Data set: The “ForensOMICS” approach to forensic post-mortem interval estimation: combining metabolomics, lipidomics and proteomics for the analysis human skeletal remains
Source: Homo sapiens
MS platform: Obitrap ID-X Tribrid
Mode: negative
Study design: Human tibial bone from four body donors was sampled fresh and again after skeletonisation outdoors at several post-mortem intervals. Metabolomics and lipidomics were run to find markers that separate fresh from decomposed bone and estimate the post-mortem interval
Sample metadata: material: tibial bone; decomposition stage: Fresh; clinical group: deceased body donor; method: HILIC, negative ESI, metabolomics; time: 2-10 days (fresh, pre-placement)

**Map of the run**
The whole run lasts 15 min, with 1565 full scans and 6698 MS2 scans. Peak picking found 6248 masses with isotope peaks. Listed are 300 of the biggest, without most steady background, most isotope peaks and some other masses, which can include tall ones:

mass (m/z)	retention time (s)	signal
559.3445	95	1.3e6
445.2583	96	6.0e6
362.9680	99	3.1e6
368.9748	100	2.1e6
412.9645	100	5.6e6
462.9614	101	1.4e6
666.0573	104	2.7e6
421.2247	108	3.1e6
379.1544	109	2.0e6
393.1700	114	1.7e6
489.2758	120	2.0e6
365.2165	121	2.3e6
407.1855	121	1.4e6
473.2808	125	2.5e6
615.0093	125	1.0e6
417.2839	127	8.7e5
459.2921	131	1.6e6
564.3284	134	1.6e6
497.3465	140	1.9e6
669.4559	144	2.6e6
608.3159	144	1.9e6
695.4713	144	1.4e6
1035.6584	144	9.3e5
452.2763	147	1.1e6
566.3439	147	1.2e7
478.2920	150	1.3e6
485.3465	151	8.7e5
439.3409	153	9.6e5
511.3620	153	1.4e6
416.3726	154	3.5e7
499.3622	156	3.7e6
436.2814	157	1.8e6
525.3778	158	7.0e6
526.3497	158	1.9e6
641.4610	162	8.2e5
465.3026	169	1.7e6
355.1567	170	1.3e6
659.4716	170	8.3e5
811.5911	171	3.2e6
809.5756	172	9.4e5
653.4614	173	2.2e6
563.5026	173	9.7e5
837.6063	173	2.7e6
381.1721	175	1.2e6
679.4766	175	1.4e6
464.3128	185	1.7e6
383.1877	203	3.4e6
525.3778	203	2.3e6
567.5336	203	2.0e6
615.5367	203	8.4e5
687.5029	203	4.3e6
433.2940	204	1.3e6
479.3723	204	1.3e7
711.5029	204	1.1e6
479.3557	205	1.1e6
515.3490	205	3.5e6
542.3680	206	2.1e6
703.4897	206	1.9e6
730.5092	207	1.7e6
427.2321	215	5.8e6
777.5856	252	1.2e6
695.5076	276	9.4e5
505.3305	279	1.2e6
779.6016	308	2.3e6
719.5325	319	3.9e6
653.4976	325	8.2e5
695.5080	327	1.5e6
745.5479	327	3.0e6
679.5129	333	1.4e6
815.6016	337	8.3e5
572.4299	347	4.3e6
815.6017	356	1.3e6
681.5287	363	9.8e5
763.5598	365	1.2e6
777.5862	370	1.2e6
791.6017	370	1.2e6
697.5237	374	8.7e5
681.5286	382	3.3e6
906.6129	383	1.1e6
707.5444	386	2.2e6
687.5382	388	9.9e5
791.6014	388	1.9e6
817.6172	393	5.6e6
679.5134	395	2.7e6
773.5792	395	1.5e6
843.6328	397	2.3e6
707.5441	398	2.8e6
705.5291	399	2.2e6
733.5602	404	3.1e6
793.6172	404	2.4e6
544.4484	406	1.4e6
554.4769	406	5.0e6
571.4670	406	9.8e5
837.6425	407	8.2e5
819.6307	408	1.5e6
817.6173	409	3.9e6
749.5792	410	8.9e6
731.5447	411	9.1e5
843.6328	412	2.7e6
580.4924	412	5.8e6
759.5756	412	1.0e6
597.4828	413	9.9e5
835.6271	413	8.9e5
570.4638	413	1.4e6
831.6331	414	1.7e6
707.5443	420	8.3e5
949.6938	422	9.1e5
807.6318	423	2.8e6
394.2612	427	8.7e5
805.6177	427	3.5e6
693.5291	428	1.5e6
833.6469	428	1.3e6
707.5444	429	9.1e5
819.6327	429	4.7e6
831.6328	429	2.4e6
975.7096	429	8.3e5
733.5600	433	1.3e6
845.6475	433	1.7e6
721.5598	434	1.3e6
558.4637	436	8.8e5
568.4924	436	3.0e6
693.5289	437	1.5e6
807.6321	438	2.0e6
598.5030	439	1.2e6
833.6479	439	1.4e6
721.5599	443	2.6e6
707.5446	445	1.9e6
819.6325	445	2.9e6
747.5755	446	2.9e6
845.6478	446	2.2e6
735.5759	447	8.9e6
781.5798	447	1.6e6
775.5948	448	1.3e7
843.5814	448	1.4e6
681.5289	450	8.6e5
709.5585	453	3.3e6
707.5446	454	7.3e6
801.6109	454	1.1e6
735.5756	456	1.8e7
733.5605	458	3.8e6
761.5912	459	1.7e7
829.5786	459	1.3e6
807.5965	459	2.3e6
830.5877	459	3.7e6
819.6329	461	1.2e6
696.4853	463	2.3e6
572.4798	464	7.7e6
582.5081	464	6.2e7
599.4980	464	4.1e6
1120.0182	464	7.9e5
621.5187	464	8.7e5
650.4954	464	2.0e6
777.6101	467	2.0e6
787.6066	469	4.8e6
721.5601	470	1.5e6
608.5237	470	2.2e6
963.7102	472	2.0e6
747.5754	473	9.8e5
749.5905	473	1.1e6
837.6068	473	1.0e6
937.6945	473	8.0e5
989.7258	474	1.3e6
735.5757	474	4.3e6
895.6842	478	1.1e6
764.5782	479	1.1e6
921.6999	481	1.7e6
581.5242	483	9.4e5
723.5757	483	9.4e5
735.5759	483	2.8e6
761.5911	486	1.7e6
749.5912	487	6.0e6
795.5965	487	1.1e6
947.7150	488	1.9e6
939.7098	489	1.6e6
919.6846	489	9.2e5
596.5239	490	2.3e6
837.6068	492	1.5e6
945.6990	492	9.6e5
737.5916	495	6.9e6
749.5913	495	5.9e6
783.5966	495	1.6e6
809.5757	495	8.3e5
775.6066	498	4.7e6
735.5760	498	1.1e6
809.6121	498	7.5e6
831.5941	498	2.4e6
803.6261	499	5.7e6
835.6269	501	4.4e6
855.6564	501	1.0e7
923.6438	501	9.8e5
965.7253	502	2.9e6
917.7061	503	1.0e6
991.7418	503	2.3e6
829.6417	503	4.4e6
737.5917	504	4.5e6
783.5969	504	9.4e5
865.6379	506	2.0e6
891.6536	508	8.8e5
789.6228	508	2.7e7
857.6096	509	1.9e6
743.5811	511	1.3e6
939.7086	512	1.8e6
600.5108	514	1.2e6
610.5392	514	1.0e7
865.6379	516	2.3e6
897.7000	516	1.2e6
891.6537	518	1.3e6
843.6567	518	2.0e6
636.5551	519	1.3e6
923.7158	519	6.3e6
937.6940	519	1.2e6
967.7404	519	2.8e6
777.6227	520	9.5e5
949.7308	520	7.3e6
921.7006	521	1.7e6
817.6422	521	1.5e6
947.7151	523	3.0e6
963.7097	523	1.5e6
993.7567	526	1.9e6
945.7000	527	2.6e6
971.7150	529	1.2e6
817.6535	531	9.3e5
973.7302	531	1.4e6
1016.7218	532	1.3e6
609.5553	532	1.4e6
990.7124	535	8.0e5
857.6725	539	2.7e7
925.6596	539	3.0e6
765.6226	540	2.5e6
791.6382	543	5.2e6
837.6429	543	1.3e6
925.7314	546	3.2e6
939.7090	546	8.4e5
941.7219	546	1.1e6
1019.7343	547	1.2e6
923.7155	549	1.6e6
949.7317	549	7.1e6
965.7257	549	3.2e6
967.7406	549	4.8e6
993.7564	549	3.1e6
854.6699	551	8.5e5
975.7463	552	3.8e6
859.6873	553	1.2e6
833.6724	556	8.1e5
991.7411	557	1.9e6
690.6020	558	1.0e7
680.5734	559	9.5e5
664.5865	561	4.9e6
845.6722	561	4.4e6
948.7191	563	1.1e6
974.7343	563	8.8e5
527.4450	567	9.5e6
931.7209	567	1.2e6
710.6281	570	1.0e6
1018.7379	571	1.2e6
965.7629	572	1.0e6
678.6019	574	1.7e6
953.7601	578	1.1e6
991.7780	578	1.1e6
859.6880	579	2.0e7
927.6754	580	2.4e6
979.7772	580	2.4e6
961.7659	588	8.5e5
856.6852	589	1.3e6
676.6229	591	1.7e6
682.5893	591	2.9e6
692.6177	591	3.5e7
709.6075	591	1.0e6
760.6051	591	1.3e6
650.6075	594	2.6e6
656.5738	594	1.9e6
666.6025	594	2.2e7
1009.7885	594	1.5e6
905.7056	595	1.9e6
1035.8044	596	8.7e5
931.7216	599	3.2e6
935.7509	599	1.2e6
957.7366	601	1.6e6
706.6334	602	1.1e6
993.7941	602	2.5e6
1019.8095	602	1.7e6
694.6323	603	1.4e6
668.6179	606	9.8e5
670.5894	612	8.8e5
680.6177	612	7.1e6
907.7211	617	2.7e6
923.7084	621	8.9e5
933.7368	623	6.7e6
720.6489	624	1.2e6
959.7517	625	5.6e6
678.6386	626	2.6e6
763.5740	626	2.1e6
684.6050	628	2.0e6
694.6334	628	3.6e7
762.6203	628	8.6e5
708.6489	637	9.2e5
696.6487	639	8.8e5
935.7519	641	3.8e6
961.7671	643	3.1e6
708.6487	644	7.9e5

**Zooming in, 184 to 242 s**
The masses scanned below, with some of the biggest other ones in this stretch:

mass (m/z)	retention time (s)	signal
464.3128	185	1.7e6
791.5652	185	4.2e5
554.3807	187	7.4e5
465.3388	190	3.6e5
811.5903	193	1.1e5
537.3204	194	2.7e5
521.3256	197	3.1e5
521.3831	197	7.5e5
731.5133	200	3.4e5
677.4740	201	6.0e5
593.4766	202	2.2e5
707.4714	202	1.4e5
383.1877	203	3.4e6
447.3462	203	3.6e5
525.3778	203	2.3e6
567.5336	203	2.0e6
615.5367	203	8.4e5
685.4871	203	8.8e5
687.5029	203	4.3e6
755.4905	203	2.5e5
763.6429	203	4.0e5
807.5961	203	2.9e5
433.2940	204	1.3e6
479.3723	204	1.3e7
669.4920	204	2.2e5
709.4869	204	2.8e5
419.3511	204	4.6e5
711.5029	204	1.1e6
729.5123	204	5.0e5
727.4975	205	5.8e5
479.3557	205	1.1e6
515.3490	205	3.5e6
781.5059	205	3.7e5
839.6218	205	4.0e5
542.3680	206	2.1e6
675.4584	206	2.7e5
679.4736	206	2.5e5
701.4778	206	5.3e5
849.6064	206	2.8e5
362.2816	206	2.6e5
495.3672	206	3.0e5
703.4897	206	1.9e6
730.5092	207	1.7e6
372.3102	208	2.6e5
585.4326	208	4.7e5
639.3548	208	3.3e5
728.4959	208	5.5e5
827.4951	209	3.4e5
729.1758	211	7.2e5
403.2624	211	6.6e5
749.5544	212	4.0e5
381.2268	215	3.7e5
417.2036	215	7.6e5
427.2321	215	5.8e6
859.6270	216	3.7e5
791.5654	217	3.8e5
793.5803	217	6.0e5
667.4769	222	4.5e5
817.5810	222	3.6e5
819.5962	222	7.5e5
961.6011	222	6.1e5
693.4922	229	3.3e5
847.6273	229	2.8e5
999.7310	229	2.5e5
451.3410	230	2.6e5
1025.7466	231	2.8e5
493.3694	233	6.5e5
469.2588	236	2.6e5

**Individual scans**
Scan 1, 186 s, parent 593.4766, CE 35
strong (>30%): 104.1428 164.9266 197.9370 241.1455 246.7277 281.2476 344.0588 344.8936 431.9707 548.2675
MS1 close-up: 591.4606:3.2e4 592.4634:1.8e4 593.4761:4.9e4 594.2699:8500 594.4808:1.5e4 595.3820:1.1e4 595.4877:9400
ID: Tentative composition C36H65O6-. Much of the strong signal is not assigned to this ion.

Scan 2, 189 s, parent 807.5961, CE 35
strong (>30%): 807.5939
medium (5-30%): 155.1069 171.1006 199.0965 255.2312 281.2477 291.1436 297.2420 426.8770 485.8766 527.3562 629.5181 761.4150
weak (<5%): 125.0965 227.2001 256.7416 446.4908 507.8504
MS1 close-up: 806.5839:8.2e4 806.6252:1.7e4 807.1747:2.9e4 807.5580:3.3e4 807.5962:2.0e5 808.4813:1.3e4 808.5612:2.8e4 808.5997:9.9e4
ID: Tentative composition C47H83O10-. A better scan would help confirm this.
Peaks:
m/z 807.5939 precursor
m/z 527.3562 C29H51O8-
m/z 297.2420 C18H33O3-
m/z 291.1436 C13H23O7-
m/z 281.2477 C18H33O2-
m/z 255.2312 C16H31O2-
m/z 227.2001 C14H27O2-
m/z 199.0965 C10H15O4-
m/z 155.1069 C9H15O2-
m/z 125.0965 C8H13O-

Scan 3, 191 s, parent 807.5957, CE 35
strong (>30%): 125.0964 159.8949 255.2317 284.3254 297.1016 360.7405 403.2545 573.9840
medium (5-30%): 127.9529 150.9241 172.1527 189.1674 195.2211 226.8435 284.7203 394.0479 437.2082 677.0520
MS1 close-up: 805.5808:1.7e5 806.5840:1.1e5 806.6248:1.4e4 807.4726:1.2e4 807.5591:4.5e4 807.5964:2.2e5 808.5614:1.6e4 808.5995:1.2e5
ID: Tentative composition C47H83O10-. A better scan would help confirm this. Much of the strong signal is not assigned to this ion.

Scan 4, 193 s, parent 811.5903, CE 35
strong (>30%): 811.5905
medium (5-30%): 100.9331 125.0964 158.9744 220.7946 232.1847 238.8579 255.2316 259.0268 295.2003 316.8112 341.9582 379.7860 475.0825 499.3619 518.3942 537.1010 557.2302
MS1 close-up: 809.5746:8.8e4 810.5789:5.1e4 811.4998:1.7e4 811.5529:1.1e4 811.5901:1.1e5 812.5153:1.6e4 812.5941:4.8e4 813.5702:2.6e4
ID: Tentative composition C46H83O11-. A better scan would help confirm this.

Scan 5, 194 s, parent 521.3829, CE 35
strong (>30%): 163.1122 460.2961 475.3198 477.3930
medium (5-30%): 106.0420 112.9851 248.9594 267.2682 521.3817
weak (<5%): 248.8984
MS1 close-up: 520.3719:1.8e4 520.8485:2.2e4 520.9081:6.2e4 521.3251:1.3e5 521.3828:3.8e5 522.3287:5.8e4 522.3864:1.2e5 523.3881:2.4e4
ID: Tentative composition C31H53O6-.
Peaks:
m/z 521.3817 precursor
m/z 477.3930 C30H53O4- (loss of CO2)
m/z 267.2682 C18H35O-
m/z 163.1122 C11H15O-

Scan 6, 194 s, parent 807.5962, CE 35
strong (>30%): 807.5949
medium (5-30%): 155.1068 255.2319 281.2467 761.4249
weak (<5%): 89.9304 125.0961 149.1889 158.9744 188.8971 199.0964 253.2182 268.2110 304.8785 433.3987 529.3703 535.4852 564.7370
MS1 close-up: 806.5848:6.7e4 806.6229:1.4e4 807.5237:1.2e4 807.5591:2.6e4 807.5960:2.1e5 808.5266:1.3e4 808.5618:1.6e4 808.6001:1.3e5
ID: Tentative composition C47H83O10-. A better scan would help confirm this.
Peaks:
m/z 807.5949 precursor
m/z 535.4852 C38H63O-
m/z 529.3703 C29H53O8-
m/z 281.2467 C18H33O2-
m/z 255.2319 C16H31O2-
m/z 199.0964 C10H15O4-
m/z 155.1068 C9H15O2-
m/z 125.0961 C8H13O-

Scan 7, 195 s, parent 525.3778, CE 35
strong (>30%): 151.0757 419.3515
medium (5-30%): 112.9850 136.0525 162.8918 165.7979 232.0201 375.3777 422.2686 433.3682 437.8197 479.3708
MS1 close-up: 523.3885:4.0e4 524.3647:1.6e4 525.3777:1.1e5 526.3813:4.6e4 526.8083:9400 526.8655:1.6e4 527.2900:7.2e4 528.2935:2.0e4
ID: Tentative composition C30H53O7-. Another ion of the same compound would help confirm this.
Peaks:
m/z 479.3708 C29H51O5- (loss of CH2O2)
m/z 419.3515 C27H47O3- (loss of C3H6O4)
m/z 151.0757 C9H11O2-

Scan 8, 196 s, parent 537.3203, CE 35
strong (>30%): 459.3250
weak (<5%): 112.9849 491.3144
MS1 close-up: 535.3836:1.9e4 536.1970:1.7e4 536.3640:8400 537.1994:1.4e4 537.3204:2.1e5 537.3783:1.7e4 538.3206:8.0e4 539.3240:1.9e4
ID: Candidate ion formulas, none certain: C33H45O6-, score 0.79. Under C33H45O6-: assigned ions: 491.3144 C32H43O4-, 459.3250 C32H43O2-.

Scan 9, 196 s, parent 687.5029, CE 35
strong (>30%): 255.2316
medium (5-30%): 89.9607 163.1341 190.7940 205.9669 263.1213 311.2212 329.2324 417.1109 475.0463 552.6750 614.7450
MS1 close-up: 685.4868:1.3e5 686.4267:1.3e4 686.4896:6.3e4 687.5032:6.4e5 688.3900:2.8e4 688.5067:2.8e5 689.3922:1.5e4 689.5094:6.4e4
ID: Tentative composition C38H71O10-. Another ion of the same compound would help confirm this.
Peaks:
m/z 329.2324 C18H33O5-
m/z 311.2212 C18H31O4-
m/z 255.2316 C16H31O2-

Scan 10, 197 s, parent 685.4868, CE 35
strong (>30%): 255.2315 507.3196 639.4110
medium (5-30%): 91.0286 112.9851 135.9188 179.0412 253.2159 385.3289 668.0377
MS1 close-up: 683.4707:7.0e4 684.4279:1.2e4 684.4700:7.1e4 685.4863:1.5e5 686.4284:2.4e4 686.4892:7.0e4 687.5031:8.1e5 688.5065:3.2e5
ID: Tentative composition C38H69O10-.

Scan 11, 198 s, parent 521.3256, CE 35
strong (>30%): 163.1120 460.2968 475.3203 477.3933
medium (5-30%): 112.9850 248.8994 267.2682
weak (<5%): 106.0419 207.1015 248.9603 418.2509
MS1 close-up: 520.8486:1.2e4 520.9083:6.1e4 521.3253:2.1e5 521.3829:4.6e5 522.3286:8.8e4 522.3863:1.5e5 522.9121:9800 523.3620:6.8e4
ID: Losses from the precursor: CH2O2 to 475.3203. The spectrum may be mixed.

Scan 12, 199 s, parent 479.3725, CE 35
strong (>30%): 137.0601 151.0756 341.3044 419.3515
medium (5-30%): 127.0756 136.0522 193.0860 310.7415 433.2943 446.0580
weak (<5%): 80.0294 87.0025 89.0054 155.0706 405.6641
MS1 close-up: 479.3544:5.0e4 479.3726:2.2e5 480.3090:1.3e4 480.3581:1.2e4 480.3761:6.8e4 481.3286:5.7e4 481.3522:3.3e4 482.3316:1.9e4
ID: Tentative composition C29H51O5-.
Peaks:
m/z 419.3515 C27H47O3- (loss of C2H4O2)
m/z 341.3044 C21H41O3- (loss of C8H10O2)
m/z 193.0860 C11H13O3-
m/z 155.0706 C8H11O3-
m/z 151.0756 C9H11O2-
m/z 137.0601 C8H9O2-
m/z 127.0756 C7H11O2-

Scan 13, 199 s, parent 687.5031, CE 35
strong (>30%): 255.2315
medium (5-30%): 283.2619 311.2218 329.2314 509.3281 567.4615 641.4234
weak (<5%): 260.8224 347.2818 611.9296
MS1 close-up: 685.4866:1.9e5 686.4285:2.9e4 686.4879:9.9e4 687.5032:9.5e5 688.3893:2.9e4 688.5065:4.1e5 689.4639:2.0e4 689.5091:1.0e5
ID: Composition C38H71O10-; not identified further.
Peaks:
m/z 567.4615 C34H63O6- (loss of C4H8O4)
m/z 329.2314 C18H33O5-
m/z 311.2218 C18H31O4-
m/z 283.2619 C18H35O2-
m/z 255.2315 C16H31O2-

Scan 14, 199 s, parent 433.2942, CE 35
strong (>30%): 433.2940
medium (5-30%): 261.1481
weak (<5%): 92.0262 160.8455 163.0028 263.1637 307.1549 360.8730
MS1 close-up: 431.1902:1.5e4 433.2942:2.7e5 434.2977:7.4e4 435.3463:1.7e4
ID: Likely formula C26H42O5 ([M-H]-, ion C26H41O5-). Likely class: Benzene and substituted derivatives.
Peaks:
m/z 433.2940 precursor
m/z 263.1637 C16H23O3- (loss of C10H18O2)
m/z 261.1481 C16H21O3- (loss of C10H20O2)
m/z 92.0262 C6H4O-•
Ranked candidates for C26H42O5 [M-H]-:
bis(7-methyloctyl) 4-hydroxybenzene-1,2-dicarboxylate, CC(C)CCCCCCOC(=O)c1ccc(O)cc1C(=O)OCCCCCCC(C)C 19%
CCCCCCCCCOC(=O)c1ccc(O)cc1C(=O)OCCCCCCCCC (in silico) 3%
not listed 78%

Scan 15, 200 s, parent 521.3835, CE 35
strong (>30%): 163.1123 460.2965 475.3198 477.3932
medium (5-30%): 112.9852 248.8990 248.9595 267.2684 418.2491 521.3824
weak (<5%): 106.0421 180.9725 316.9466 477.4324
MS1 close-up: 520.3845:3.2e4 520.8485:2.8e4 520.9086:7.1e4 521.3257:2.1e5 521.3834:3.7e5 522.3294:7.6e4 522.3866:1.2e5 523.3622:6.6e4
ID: Tentative composition C31H53O6-.
Peaks:
m/z 521.3824 precursor
m/z 477.3932 C30H53O4- (loss of CO2)
m/z 267.2684 C18H35O-
m/z 163.1123 C11H15O-

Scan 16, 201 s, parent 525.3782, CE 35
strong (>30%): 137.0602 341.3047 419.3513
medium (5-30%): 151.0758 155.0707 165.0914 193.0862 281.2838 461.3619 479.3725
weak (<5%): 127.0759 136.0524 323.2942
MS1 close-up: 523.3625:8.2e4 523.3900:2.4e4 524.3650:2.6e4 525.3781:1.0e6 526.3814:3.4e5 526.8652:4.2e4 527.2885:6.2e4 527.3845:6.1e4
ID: Composition C30H53O7-; not identified further.
Peaks:
m/z 479.3725 C29H51O5- (loss of CH2O2)
m/z 461.3619 C29H49O4- (loss of CH2O2 + H2O)
m/z 419.3513 C27H47O3- (loss of C3H6O4)
m/z 341.3047 C21H41O3- (loss of C9H12O4)
m/z 323.2942 C21H39O2-
m/z 281.2838 C19H37O-
m/z 193.0862 C11H13O3-
m/z 165.0914 C10H13O2-
m/z 155.0707 C8H11O3-
m/z 151.0758 C9H11O2-
m/z 137.0602 C8H9O2-
m/z 127.0759 C7H11O2-

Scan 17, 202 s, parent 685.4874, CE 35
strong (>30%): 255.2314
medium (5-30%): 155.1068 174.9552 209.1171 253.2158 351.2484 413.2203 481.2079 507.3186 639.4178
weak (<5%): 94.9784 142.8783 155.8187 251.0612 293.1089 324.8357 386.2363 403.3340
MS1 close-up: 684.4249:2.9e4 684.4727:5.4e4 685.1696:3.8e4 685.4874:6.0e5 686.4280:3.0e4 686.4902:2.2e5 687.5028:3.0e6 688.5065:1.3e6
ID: Tentative composition C38H69O10-. Another ion of the same compound would help confirm this.
Peaks:
m/z 255.2314 C16H31O2-
m/z 253.2158 C16H29O2-
m/z 209.1171 C12H17O3-
m/z 155.1068 C9H15O2-

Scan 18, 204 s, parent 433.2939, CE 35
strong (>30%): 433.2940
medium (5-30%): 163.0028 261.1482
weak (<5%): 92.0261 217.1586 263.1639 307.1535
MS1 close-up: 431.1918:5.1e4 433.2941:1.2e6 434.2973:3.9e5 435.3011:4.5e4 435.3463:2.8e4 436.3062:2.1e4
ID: Likely formula C26H42O5 ([M-H]-, ion C26H41O5-). Likely class: Benzene and substituted derivatives.
Peaks:
m/z 433.2940 precursor
m/z 307.1535 C17H23O5- (loss of C9H18)
m/z 263.1639 C16H23O3- (loss of C10H18O2)
m/z 261.1482 C16H21O3- (loss of C10H20O2)
m/z 217.1586 C15H21O-
m/z 92.0261 C6H4O-•
Ranked candidates for C26H42O5 [M-H]-:
bis(7-methyloctyl) 4-hydroxybenzene-1,2-dicarboxylate, CC(C)CCCCCCOC(=O)c1ccc(O)cc1C(=O)OCCCCCCC(C)C 19%
CCCCCCCCCOC(=O)c1ccc(O)cc1C(=O)OCCCCCCCCC (in silico) 3%
not listed 78%

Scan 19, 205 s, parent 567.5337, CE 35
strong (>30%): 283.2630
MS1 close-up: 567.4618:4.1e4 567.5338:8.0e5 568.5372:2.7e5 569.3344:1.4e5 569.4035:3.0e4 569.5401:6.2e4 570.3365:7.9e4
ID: Composition C36H71O4-; not identified further. A better scan would help confirm this.
Peaks:
m/z 283.2630 C18H35O2-

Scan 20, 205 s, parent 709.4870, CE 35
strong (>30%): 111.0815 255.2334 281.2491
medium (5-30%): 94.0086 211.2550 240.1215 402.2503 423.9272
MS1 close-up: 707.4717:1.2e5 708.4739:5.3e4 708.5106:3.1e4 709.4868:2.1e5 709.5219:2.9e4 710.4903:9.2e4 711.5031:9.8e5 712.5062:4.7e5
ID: Composition C38H70NaO10-; not identified further. Another ion of the same compound would help confirm this.

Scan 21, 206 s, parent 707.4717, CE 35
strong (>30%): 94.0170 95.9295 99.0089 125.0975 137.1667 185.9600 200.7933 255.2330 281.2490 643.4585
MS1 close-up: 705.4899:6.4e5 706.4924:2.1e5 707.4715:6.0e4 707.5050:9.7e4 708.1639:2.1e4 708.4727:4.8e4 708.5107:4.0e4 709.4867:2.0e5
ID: Tentative composition C40H67O10-. A better scan would help confirm this. The spectrum may be mixed.

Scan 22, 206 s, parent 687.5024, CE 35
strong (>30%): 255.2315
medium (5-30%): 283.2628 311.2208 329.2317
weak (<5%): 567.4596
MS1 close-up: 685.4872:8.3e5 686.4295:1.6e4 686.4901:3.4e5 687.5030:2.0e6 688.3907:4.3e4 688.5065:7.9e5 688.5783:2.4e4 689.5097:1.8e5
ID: Composition C38H71O10-; not identified further.
Peaks:
m/z 329.2317 C18H33O5-
m/z 311.2208 C18H31O4-
m/z 283.2628 C18H35O2-
m/z 255.2315 C16H31O2-

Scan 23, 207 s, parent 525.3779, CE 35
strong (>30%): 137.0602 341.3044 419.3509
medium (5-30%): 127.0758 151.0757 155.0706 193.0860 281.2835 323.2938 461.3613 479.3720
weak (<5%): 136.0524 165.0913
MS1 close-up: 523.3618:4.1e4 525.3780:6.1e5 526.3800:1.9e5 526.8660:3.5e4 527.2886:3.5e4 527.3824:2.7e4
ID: Composition C30H53O7-; not identified further.
Peaks:
m/z 479.3720 C29H51O5- (loss of CH2O2)
m/z 461.3613 C29H49O4- (loss of CH2O2 + H2O)
m/z 419.3509 C27H47O3- (loss of C3H6O4)
m/z 341.3044 C21H41O3- (loss of C9H12O4)
m/z 323.2938 C21H39O2-
m/z 281.2835 C19H37O-
m/z 193.0860 C11H13O3-
m/z 165.0913 C10H13O2-
m/z 155.0706 C8H11O3-
m/z 151.0757 C9H11O2-
m/z 137.0602 C8H9O2-
m/z 127.0758 C7H11O2-

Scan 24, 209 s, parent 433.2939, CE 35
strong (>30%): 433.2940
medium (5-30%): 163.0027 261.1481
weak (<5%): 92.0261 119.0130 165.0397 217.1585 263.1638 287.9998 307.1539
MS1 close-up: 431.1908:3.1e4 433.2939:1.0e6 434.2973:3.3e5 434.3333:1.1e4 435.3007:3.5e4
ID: Composition C26H41O5-; not identified further. Likely class: Benzene and substituted derivatives.
Peaks:
m/z 433.2940 precursor
m/z 307.1539 C17H23O5- (loss of C9H18)
m/z 263.1638 C16H23O3- (loss of C10H18O2)
m/z 261.1481 C16H21O3- (loss of C10H20O2)
m/z 217.1585 C15H21O-
m/z 92.0261 C6H4O-•

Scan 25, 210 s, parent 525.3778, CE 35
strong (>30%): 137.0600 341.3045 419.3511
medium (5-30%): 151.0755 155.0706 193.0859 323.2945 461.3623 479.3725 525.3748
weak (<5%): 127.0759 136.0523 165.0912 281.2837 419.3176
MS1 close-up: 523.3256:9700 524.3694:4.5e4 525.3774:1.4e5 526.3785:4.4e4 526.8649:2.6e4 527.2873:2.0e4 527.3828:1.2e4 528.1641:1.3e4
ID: Composition C30H53O7-; not identified further.
Peaks:
m/z 525.3748 precursor
m/z 479.3725 C29H51O5- (loss of CH2O2)
m/z 461.3623 C29H49O4- (loss of CH2O2 + H2O)
m/z 419.3511 C27H47O3- (loss of C3H6O4)
m/z 341.3045 C21H41O3- (loss of C9H12O4)
m/z 323.2945 C21H39O2-
m/z 193.0859 C11H13O3-
m/z 165.0912 C10H13O2-
m/z 155.0706 C8H11O3-
m/z 151.0755 C9H11O2-
m/z 137.0600 C8H9O2-

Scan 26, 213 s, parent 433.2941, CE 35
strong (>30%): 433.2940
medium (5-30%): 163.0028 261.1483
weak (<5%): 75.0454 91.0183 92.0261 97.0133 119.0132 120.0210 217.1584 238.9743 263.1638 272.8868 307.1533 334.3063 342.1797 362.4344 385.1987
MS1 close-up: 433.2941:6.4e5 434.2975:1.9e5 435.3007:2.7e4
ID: Likely formula C26H42O5 ([M-H]-, ion C26H41O5-). Likely class: Benzene and substituted derivatives.
Peaks:
m/z 433.2940 precursor
m/z 307.1533 C17H23O5- (loss of C9H18)
m/z 263.1638 C16H23O3- (loss of C10H18O2)
m/z 261.1483 C16H21O3- (loss of C10H20O2)
m/z 217.1584 C15H21O-
m/z 120.0210 C7H4O2-•
m/z 92.0261 C6H4O-•
m/z 75.0454 C3H7O2-
Ranked candidates for C26H42O5 [M-H]-:
bis(7-methyloctyl) 4-hydroxybenzene-1,2-dicarboxylate, CC(C)CCCCCCOC(=O)c1ccc(O)cc1C(=O)OCCCCCCC(C)C 18%
CCCCCCCCCOC(=O)c1ccc(O)cc1C(=O)OCCCCCCCCC (in silico) 3%
not listed 79%

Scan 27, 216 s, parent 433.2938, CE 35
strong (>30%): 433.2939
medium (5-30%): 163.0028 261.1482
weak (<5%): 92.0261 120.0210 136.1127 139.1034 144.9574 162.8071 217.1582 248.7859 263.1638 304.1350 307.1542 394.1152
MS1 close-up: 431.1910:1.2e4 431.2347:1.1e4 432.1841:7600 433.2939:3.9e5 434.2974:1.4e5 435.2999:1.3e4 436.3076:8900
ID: Likely formula C26H42O5 ([M-H]-, ion C26H41O5-). Likely class: Benzene and substituted derivatives.
Peaks:
m/z 433.2939 precursor
m/z 307.1542 C17H23O5- (loss of C9H18)
m/z 263.1638 C16H23O3- (loss of C10H18O2)
m/z 261.1482 C16H21O3- (loss of C10H20O2)
m/z 217.1582 C15H21O-
m/z 120.0210 C7H4O2-•
m/z 92.0261 C6H4O-•
Ranked candidates for C26H42O5 [M-H]-:
bis(7-methyloctyl) 4-hydroxybenzene-1,2-dicarboxylate, CC(C)CCCCCCOC(=O)c1ccc(O)cc1C(=O)OCCCCCCC(C)C 18%
CCCCCCCCCOC(=O)c1ccc(O)cc1C(=O)OCCCCCCCCC (in silico) 3%
not listed 79%

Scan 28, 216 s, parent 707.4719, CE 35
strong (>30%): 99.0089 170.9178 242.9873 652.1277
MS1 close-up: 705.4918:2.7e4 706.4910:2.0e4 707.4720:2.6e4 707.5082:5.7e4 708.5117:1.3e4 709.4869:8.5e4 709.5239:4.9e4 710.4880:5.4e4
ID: Tentative composition C40H67O10-. The spectrum may be mixed.

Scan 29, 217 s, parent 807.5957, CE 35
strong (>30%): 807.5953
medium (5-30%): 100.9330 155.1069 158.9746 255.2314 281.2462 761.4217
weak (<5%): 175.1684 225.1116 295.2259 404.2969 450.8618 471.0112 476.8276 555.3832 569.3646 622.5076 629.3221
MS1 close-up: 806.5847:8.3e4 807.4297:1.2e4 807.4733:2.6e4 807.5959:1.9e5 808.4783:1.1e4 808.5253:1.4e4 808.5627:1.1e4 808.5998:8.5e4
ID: No annotation.

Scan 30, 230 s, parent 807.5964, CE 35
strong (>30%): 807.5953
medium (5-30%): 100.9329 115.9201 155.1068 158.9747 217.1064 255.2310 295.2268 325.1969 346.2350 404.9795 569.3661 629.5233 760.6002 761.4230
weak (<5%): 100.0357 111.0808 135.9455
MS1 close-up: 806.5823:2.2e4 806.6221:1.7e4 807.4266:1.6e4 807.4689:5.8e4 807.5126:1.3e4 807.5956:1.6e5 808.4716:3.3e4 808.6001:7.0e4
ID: Not annotated.

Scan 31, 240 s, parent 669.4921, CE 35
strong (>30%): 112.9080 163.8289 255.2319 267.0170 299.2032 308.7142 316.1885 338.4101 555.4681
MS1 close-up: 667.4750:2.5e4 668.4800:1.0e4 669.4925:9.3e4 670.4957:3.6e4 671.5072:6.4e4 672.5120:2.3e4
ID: Tentative composition C38H69O9-. A better scan would help confirm this.

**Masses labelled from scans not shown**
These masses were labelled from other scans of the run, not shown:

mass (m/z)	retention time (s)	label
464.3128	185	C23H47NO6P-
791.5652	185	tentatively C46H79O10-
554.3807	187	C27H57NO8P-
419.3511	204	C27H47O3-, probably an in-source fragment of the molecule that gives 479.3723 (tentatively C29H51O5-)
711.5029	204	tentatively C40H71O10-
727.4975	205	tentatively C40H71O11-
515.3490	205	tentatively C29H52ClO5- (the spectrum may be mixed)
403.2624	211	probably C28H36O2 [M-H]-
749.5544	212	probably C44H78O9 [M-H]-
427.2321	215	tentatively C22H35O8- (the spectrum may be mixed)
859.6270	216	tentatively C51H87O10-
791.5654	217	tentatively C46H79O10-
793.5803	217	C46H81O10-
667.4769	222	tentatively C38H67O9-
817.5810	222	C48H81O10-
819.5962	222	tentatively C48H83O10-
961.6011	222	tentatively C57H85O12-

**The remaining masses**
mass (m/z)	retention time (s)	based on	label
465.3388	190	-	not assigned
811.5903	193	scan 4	tentatively C46H83O11-
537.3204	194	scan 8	not assigned
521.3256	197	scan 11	not assigned
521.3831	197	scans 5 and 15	tentatively C31H53O6-
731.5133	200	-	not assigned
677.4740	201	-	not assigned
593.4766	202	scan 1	tentatively C36H65O6- (the spectrum may be mixed)
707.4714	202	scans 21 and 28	tentatively C40H67O10- (the spectrum may be mixed)
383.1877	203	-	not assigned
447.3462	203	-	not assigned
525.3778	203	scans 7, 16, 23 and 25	tentatively C30H53O7-
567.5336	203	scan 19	probably C36H71O4-
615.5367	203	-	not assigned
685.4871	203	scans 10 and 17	tentatively C38H69O10-
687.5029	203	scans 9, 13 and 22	tentatively C38H71O10-
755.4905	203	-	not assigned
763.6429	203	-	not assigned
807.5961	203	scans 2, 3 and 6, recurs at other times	tentatively C47H83O10- (perhaps background, or a peak's tail)
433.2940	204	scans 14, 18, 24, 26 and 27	probably C26H42O5 [M-H]-
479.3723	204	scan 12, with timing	probably [M-H]- of the molecule that gives 515.3490 (tentatively C29H52O5)
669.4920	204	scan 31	tentatively C38H69O9-
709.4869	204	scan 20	probably C38H70NaO10-
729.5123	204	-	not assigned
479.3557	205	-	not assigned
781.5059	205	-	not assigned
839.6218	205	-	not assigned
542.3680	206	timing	probably [M+NO3]- of the molecule that gives 515.3490 (tentatively C29H52O5)
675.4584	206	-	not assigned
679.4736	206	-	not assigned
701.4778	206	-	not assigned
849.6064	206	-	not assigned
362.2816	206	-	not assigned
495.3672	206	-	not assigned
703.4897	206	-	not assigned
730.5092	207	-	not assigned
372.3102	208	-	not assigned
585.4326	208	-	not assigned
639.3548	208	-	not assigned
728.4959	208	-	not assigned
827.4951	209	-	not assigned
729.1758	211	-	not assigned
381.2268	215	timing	probably [M-H]- of the molecule that gives 427.2321 (tentatively C21H34O6)
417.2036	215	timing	probably [M+Cl]- of the molecule that gives 427.2321 (tentatively C21H34O6)
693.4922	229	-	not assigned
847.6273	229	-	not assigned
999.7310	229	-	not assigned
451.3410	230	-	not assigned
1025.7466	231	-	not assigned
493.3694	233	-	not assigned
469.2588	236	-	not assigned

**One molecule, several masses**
- At 205 s, 3 masses probably come from one molecule, C29H52O5: 515.3490 [M+Cl]-, 479.3723 [M-H]- and 542.3680 [M+NO3]-.
- At 215 s, 3 masses probably come from one molecule, C21H34O6: 427.2321 [M+HCOO]-, 381.2268 [M-H]- and 417.2036 [M+Cl]-.